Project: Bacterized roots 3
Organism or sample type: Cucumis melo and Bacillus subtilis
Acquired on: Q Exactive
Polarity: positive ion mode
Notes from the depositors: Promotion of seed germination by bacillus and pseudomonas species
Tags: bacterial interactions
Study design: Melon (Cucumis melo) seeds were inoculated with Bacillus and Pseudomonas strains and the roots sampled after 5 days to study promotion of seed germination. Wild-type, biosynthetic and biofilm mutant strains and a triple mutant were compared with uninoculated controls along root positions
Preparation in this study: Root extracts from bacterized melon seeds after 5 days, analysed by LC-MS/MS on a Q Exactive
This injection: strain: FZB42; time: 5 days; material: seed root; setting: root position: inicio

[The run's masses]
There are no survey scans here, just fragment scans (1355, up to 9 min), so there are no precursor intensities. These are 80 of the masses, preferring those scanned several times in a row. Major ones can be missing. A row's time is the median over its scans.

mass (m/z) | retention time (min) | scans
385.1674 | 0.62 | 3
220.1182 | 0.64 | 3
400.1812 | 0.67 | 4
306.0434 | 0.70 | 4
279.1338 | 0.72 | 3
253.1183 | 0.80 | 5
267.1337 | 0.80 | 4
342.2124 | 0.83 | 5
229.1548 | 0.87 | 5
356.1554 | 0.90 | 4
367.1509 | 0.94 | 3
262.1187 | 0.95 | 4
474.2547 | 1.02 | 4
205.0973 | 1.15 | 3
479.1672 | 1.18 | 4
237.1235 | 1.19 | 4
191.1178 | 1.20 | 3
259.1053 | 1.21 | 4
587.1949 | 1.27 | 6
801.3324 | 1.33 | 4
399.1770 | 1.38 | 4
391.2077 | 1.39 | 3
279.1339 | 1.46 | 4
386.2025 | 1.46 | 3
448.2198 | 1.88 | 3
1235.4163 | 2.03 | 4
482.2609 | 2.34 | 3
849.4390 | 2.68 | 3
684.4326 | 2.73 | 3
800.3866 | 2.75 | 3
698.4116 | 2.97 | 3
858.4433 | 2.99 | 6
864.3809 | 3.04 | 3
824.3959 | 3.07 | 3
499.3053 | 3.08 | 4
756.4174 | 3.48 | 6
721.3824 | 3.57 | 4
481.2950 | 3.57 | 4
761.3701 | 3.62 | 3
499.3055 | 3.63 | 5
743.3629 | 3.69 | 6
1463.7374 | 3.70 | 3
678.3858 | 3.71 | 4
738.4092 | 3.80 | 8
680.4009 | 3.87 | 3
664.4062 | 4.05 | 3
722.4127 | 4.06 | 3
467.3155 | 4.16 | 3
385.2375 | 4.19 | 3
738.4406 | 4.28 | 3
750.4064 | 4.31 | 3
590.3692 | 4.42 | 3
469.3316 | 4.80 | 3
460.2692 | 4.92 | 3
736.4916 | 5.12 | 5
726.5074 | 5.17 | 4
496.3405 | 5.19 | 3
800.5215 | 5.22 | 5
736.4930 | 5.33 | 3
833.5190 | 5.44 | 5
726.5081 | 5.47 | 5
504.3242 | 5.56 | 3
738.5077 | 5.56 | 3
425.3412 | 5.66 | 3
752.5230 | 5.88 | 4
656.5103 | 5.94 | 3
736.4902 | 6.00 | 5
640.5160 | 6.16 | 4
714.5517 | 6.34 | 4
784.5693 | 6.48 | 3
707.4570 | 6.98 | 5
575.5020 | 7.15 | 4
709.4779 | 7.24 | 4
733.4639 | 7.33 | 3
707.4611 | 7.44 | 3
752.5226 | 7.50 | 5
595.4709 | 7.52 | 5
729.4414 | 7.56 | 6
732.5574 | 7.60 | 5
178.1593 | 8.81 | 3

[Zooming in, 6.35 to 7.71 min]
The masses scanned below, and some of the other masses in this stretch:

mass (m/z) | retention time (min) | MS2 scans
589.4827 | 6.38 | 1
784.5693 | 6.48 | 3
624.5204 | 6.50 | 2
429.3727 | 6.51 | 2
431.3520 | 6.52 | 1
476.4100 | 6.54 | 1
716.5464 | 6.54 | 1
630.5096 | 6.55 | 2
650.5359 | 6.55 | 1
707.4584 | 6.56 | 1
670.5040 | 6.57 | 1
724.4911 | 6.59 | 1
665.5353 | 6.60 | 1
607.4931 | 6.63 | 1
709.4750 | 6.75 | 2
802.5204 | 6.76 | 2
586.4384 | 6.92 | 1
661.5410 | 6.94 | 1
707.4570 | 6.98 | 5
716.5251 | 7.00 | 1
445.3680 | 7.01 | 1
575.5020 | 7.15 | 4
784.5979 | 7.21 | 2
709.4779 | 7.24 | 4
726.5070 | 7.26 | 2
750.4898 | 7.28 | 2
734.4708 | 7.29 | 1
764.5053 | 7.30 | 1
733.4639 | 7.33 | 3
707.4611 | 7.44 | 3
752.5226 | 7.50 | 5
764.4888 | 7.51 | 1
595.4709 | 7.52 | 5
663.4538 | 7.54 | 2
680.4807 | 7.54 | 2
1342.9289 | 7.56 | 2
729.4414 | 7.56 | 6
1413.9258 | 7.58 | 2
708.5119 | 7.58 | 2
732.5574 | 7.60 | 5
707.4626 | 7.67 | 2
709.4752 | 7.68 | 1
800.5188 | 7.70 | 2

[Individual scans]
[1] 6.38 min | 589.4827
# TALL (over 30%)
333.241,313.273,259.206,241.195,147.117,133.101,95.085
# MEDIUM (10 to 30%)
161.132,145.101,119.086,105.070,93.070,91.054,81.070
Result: C37H65O5+; most likely C37H64O5 as [M+H]+. No structure assigned. (p = 0.91). Class: Glycerolipids.
Fragment ions:
m/z 81.070 C6H9+
m/z 91.054 C7H7+
m/z 93.070 C7H9+
m/z 95.085 C7H11+
m/z 105.070 C8H9+
m/z 119.086 C9H11+
m/z 133.101 C10H13+
m/z 145.101 C11H13+
m/z 147.117 C11H15+
m/z 161.132 C12H17+
m/z 241.195 C18H25+
m/z 259.206 C18H27O+
m/z 313.273 C19H37O3+
m/z 333.241 C21H33O3+

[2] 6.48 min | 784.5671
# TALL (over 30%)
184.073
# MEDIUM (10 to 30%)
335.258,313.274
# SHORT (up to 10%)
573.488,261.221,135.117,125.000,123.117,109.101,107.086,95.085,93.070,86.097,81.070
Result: Small ions: 109.101 C8H13+, 95.085 C7H11+, 86.097 C5H12N+, 81.070 C6H9+. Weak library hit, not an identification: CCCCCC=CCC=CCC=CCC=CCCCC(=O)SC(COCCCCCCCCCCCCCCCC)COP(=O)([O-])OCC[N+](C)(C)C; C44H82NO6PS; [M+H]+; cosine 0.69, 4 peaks.

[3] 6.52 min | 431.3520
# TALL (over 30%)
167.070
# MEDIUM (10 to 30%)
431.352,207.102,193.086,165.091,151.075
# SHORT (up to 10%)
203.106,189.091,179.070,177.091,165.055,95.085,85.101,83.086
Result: The ion is C28H47O3+. (p = 0.99). Class: Prenol lipids.
Fragment ions:
m/z 83.086 C6H11+
m/z 85.101 C6H13+
m/z 95.085 C7H11+
m/z 151.075 C9H11O2+
m/z 165.055 C9H9O3+
m/z 165.091 C10H13O2+
m/z 167.070 C9H11O3+
m/z 177.091 C11H13O2+
m/z 179.070 C10H11O3+
m/z 189.091 C12H13O2+
m/z 193.086 C11H13O3+
m/z 203.106 C13H15O2+
m/z 207.102 C12H15O3+
m/z 431.352 C28H47O3+ (precursor)

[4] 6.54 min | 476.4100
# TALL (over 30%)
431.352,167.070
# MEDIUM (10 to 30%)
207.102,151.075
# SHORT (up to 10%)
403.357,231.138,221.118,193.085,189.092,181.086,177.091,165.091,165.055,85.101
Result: Best formula C30H53NO3 as [M+H]+; not identified further.
Fragment ions:
m/z 85.101 C6H13+
m/z 151.075 C9H11O2+
m/z 165.091 C10H13O2+
m/z 167.070 C9H11O3+
m/z 177.091 C11H13O2+
m/z 189.092 C12H13O2+
m/z 207.102 C12H15O3+
m/z 221.118 C13H17O3+
m/z 403.357 C27H47O2+
m/z 431.352 C28H47O3+

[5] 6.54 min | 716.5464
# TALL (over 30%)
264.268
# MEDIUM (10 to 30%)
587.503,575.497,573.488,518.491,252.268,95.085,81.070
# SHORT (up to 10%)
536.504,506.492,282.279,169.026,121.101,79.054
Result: Precursor loses C5H7NO3 to 587.503. Small ions: 121.101 C9H13+, 95.085 C7H11+, 81.070 C6H9+, 79.054 C6H7+.

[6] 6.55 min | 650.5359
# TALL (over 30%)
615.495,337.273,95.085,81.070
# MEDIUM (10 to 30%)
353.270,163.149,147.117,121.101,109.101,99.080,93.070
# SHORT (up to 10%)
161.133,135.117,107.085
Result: C39H72NO6+; most likely C39H68O6 as [M+NH4]+. No structure assigned. (p = 0.94). Class: Glycerolipids.
Fragment ions:
m/z 81.070 C6H9+
m/z 93.070 C7H9+
m/z 95.085 C7H11+
m/z 99.080 C6H11O+
m/z 107.085 C8H11+
m/z 109.101 C8H13+
m/z 121.101 C9H13+
m/z 135.117 C10H15+
m/z 147.117 C11H15+
m/z 161.133 C12H17+
m/z 163.149 C12H19+
m/z 337.273 C21H37O3+
m/z 353.270 C21H37O4+
m/z 615.495 C39H67O5+

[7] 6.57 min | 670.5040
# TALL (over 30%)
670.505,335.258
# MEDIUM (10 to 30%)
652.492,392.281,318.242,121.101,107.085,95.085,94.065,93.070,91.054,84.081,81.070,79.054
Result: Precursor ion composition C41H68NO6+; no structure assigned.
Fragment ions:
m/z 79.054 C6H7+
m/z 81.070 C6H9+
m/z 84.081 C5H10N+
m/z 91.054 C7H7+
m/z 93.070 C7H9+
m/z 94.065 C6H8N+
m/z 95.085 C7H11+
m/z 107.085 C8H11+
m/z 121.101 C9H13+
m/z 318.242 C20H32NO2+
m/z 335.258 C21H35O3+
m/z 392.281 C23H38NO4+
m/z 652.492 C41H66NO5+
m/z 670.505 C41H68NO6+ (precursor)

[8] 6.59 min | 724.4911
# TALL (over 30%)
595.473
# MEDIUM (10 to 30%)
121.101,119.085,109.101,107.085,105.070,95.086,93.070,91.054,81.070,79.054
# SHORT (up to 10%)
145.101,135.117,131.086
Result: The ion is C38H72NNaO8P+. This ion alone may not settle the call. (p = 0.93).
Fragment ions:
m/z 79.054 C6H7+
m/z 81.070 C6H9+
m/z 91.054 C7H7+
m/z 93.070 C7H9+
m/z 95.086 C7H11+
m/z 105.070 C8H9+
m/z 107.085 C8H11+
m/z 109.101 C8H13+
m/z 119.085 C9H11+
m/z 121.101 C9H13+
m/z 131.086 C10H11+
m/z 135.117 C10H15+
m/z 145.101 C11H13+

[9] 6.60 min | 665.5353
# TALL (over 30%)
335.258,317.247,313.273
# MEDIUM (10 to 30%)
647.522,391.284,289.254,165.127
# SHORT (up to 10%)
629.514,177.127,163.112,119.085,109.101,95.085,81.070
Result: Tentative composition C40H73O7+. (p = 0.66).
Fragment ions:
m/z 81.070 C6H9+
m/z 95.085 C7H11+
m/z 119.085 C9H11+
m/z 165.127 C11H17O+
m/z 177.127 C12H17O+
m/z 313.273 C19H37O3+
m/z 317.247 C21H33O2+
m/z 335.258 C21H35O3+
m/z 391.284 C24H39O4+
m/z 629.514 C40H69O5+
m/z 647.522 C40H71O6+

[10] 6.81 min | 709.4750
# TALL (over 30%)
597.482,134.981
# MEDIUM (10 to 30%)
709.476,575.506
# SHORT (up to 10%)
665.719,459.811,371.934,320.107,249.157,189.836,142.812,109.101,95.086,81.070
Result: C38H71NaO8P+; most likely C38H71O8P as [M+Na]+. No structure assigned. (p = 0.96). Class: Glycerophospholipids.
Fragment ions:
m/z 81.070 C6H9+
m/z 95.086 C7H11+
m/z 109.101 C8H13+
m/z 134.981 CH5NaO4P+
m/z 575.506 C37H67O4+
m/z 597.482 C37H66NaO4+
m/z 709.476 C38H71NaO8P+ (precursor)

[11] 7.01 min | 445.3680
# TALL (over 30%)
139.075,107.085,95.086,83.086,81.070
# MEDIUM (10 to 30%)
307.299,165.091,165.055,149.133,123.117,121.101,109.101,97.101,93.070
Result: The ion is C29H49O3+. (p = 0.98).
Fragment ions:
m/z 81.070 C6H9+
m/z 83.086 C6H11+
m/z 93.070 C7H9+
m/z 95.086 C7H11+
m/z 97.101 C7H13+
m/z 107.085 C8H11+
m/z 109.101 C8H13+
m/z 121.101 C9H13+
m/z 123.117 C9H15+
m/z 139.075 C8H11O2+
m/z 149.133 C11H17+
m/z 165.055 C9H9O3+
m/z 165.091 C10H13O2+
m/z 307.299 C21H39O+

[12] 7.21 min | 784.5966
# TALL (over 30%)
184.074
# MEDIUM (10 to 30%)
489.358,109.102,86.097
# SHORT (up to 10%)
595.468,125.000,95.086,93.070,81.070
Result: Small ions: 109.102 C8H13+, 95.086 C7H11+, 93.070 C7H9+, 86.097 C5H12N+.

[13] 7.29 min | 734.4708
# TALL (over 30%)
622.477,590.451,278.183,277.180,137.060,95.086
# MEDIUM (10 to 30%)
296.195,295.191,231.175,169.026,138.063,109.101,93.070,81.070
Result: Small ions: 109.101 C8H13+, 95.086 C7H11+, 93.070 C7H9+, 81.070 C6H9+.

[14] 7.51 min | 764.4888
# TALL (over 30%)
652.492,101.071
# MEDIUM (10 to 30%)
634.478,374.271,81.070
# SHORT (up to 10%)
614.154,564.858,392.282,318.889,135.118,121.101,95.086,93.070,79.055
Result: Small ions: 135.118 C10H15+, 121.101 C9H13+, 101.071 C4H9N2O+, 95.086 C7H11+, 93.070 C7H9+, 81.070 C6H9+, 79.055 C6H7+.

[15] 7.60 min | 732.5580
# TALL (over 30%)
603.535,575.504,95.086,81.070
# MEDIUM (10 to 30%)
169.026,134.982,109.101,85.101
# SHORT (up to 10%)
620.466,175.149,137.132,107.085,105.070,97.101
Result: C40H79NO8P+; most likely C40H75O8P as [M+NH4]+. No structure assigned. This scan alone may not settle the call. (p = 0.89).
Candidates for C40H75O8P [M+NH4]+, with the chance of each:
CCCCCC=CCC=CCCCCCCCC(=O)OC(COC(=O)CCCCCCCCCCCCCCC)COP(=O)(O)OCCC (28%)
CCCCCC=CCC=CCCCCCCCCCC(=O)OC(COC(=O)CCCCCCCCCCCCCCC)COP(=O)(O)OC (12%)
CCCCCCCCC=CCCCCCCCC(=O)OCC(COP(=O)(O)OC)OC(=O)CCCCCCCC=CCCCCCCCC (9%)
other (51%)
Fragment ions:
m/z 81.070 C6H9+
m/z 85.101 C6H13+
m/z 95.086 C7H11+
m/z 97.101 C7H13+
m/z 105.070 C8H9+
m/z 107.085 C8H11+
m/z 109.101 C8H13+
m/z 137.132 C10H17+
m/z 169.026 C4H10O5P+
m/z 175.149 C13H19+
m/z 575.504 C37H67O4+
m/z 603.535 C39H71O4+
m/z 620.466 C33H67NO7P+

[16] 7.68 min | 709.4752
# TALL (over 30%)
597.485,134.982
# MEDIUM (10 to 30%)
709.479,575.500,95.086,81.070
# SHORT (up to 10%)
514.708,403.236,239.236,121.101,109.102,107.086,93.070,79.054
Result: C38H71NaO8P+; most likely C38H71O8P as [M+Na]+. No structure assigned. (p = 0.97). Class: Glycerophospholipids.
Fragment ions:
m/z 79.054 C6H7+
m/z 81.070 C6H9+
m/z 93.070 C7H9+
m/z 95.086 C7H11+
m/z 107.086 C8H11+
m/z 109.102 C8H13+
m/z 121.101 C9H13+
m/z 134.982 CH5NaO4P+
m/z 239.236 C16H31O+
m/z 575.500 C35H68NaO4+
m/z 709.479 C38H71NaO8P+ (precursor)

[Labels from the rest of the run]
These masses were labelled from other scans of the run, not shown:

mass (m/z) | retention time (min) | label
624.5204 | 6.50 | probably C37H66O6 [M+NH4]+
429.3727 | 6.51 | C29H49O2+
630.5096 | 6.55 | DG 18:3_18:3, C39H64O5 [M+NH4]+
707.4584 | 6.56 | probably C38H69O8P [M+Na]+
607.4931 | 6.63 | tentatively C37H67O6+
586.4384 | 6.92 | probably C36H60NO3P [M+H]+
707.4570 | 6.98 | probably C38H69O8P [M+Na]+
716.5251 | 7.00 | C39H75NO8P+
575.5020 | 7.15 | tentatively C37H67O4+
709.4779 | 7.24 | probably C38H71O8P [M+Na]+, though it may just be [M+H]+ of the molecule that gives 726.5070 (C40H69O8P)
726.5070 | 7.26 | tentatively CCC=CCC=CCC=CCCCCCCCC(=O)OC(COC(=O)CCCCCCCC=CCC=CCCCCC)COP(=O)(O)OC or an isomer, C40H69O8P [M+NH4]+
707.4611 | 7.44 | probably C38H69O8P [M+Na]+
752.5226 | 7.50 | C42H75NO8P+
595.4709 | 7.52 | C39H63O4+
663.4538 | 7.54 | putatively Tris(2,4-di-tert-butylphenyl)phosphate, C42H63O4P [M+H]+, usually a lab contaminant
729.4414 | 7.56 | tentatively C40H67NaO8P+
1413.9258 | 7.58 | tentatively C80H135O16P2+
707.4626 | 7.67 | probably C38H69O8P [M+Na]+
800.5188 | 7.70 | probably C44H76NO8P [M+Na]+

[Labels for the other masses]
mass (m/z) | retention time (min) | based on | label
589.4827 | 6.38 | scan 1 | probably C37H64O5 [M+H]+
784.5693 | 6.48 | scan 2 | unknown
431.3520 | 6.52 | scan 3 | C28H47O3+
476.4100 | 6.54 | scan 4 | probably C30H53NO3 [M+H]+
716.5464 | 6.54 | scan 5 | unknown
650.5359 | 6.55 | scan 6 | probably C39H68O6 [M+NH4]+
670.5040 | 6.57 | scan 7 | C41H68NO6+
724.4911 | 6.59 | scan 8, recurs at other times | probably C38H72NNaO8P+ (perhaps background, or a peak's tail)
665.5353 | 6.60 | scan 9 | tentatively C40H73O7+
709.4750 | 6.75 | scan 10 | probably C38H71O8P [M+Na]+
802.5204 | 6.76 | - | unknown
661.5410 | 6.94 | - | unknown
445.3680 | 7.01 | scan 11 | C29H49O3+
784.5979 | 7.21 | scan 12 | unknown
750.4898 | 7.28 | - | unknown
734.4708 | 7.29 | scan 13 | unknown
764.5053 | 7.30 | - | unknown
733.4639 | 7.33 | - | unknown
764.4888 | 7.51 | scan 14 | unknown
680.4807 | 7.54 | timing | probably [M+NH4]+ of the molecule that gives 663.4538 (putatively Tris(2,4-di-tert-butylphenyl)phosphate), usually a lab contaminant
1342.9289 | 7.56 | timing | probably [2M+NH4]+ of the molecule that gives 663.4538 (putatively Tris(2,4-di-tert-butylphenyl)phosphate), usually a lab contaminant
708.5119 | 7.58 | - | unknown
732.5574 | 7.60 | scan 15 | probably C40H75O8P [M+NH4]+
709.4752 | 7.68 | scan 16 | probably C38H71O8P [M+Na]+

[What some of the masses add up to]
- At 7.54 min, 3 masses probably come from one molecule, putatively Tris(2,4-di-tert-butylphenyl)phosphate (C42H63O4P), usually a lab contaminant: 663.4538 [M+H]+, 680.4807 [M+NH4]+ and 1342.9289 [2M+NH4]+.